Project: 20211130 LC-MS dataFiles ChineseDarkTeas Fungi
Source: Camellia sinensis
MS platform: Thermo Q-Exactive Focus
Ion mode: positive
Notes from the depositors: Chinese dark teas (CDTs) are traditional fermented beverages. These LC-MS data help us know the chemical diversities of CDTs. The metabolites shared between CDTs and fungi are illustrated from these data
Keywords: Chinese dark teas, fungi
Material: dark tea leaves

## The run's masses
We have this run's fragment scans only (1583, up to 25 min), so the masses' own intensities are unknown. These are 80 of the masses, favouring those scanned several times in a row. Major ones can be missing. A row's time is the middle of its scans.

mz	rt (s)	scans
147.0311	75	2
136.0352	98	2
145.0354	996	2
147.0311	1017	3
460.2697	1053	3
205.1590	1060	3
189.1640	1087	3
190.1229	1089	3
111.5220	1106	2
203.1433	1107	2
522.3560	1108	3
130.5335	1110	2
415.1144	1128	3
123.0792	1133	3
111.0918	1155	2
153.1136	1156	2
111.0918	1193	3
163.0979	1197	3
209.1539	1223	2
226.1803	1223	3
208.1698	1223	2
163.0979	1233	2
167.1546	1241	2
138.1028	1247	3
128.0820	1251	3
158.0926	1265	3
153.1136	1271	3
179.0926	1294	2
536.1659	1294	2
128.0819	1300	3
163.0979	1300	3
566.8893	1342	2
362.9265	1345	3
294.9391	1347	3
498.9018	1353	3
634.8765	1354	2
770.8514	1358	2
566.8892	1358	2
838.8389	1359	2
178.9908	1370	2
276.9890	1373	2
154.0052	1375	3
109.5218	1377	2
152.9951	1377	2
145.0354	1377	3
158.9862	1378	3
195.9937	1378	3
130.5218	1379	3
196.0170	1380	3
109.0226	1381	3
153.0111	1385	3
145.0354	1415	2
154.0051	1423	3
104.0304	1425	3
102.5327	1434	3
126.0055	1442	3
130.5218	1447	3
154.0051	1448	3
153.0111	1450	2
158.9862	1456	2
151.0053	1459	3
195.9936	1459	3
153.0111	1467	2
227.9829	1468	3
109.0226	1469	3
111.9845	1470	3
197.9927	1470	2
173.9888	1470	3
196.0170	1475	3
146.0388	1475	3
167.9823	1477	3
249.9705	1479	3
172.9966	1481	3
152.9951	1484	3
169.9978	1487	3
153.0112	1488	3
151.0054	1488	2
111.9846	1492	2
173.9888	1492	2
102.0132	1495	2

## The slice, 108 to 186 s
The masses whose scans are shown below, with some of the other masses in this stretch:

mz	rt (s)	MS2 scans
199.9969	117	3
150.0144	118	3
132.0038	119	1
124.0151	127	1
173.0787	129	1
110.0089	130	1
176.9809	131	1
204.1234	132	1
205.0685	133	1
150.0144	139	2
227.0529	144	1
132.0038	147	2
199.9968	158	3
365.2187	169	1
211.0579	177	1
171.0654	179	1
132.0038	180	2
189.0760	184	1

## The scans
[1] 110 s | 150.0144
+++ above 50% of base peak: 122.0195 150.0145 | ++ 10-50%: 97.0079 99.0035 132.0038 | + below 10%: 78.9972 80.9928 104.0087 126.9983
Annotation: Neutral losses: H2O to 132.0038, CO to 122.0195.

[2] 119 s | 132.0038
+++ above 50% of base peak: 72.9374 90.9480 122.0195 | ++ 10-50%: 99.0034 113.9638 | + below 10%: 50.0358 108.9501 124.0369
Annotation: Likely inorganic or metal-containing ion. Confidence 0.80.

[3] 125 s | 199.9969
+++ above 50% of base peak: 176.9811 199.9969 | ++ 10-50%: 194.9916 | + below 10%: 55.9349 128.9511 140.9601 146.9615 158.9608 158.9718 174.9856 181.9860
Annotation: Likely inorganic or metal-containing ion. Confidence 0.80.

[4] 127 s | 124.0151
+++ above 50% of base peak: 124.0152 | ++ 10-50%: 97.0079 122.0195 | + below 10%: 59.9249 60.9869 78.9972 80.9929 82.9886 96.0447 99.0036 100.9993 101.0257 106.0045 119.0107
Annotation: Neutral losses: H2O to 106.0045.

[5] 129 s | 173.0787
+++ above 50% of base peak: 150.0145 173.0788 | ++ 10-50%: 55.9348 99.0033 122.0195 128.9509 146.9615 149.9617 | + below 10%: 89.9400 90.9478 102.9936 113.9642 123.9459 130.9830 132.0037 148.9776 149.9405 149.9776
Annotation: Best ion formula, uncertain: C6H14NaO4+. This spectrum alone may not be enough to confirm it. Some main peaks are unassigned, so the spectrum may be mixed.

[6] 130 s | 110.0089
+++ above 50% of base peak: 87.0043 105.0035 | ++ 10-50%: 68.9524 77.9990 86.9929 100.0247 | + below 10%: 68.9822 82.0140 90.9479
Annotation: Probably not a sample metabolite as such: magnesium adduct ion, MgC3H4NO2+. Confidence 0.67.

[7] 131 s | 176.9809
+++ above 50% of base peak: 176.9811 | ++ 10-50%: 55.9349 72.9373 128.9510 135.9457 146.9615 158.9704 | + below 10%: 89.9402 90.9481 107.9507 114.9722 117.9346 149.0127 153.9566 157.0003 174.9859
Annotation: Likely inorganic or metal-containing ion. Confidence 0.80.

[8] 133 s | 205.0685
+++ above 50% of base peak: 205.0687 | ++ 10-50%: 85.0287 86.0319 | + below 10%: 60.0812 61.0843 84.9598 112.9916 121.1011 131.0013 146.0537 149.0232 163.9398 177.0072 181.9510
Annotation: [M+Na]+ of C6H14O6; probably Mannitol, OCC(O)C(O)C(O)C(O)CO or a near isomer.

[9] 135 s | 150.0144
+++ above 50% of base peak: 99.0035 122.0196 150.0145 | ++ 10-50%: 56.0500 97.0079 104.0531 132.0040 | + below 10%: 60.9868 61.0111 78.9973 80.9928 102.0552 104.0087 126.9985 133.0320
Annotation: Neutral losses: H2O to 132.0040, CO to 122.0196.

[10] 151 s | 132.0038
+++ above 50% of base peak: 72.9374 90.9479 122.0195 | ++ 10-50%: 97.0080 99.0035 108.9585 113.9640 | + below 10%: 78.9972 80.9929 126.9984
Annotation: Likely inorganic or metal-containing ion. Confidence 0.80.

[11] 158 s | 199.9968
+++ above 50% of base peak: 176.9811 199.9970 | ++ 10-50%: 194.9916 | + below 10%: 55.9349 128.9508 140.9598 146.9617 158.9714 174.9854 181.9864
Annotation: Likely inorganic or metal-containing ion. Confidence 0.80.

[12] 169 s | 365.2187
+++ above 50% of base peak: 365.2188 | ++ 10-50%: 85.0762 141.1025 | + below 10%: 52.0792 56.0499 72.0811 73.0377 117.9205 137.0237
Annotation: Formula candidates: C18H29N4O4+, score 0.75. The first would be C18H28N4O4 as [M+H]+. Under C18H29N4O4+: fragment formulas: 141.1025 C7H13N2O+, 137.0237 C7H5O3+, 85.0762 C4H9N2+, 72.0811 C4H10N+, 56.0499 C3H6N+.

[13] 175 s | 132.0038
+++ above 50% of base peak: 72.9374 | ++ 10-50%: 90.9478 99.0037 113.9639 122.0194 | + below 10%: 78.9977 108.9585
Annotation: Likely inorganic or metal-containing ion. Confidence 0.80.

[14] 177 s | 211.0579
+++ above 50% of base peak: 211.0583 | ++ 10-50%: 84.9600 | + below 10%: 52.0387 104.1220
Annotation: Ion formula C8H12NaO5+; adduct and structure open. This ion alone may not settle the call.

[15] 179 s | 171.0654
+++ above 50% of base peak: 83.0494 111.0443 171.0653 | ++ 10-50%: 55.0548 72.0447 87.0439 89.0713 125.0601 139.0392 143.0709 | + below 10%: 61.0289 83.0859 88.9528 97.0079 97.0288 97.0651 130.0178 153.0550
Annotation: Ion formula C8H11O4+; adduct and structure open. Confidence 1.00.
Annotated peaks:
171.0653 C8H11O4+ precursor
143.0709 C7H11O3+
139.0392 C7H7O3+
125.0601 C7H9O2+
111.0443 C6H7O2+
97.0651 C6H9O+
87.0439 C4H7O2+
83.0859 C6H11+
83.0494 C5H7O+
61.0289 C2H5O2+
55.0548 C4H7+

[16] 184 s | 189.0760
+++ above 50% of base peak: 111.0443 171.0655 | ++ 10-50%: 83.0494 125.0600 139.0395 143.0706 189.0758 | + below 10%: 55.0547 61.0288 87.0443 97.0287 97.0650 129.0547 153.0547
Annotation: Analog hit: adipic acid | O=C(O)CCCCC(=O)O | [M+H]+ | delta +42.0106 | +C2H2O. Formula C8H12O5, [M+H]+. The link is tentative.
Annotated peaks:
189.0758 C8H13O5+ precursor
171.0655 C8H11O4+
153.0547 C8H9O3+
143.0706 C7H11O3+
129.0547 C6H9O3+
125.0600 C7H9O2+
111.0443 C6H7O2+
97.0650 C6H9O+
83.0494 C5H7O+
55.0547 C4H7+

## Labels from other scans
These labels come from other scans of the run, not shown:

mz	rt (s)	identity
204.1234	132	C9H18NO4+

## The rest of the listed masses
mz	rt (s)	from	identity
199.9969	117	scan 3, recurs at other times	probably an inorganic or metal-containing ion (perhaps background, or a peak's tail)
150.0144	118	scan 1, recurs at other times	unknown (perhaps background, or a peak's tail)
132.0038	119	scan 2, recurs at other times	probably an inorganic or metal-containing ion (perhaps background, or a peak's tail)
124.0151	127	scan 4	unknown
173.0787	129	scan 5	tentatively C6H14NaO4+ (the spectrum may be mixed)
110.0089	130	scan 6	probably a magnesium adduct ion
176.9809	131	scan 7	probably an inorganic or metal-containing ion
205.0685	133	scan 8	likely Mannitol or an isomer, C6H14O6 [M+Na]+
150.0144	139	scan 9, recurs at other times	unknown (perhaps background, or a peak's tail)
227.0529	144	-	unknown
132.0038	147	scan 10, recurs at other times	probably an inorganic or metal-containing ion (perhaps background, or a peak's tail)
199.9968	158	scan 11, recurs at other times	probably an inorganic or metal-containing ion (perhaps background, or a peak's tail)
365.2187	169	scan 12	unknown
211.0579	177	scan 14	probably C8H12NaO5+
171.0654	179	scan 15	C8H11O4+
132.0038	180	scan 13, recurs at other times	probably an inorganic or metal-containing ion (perhaps background, or a peak's tail)
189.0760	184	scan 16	probably C8H12O5 [M+H]+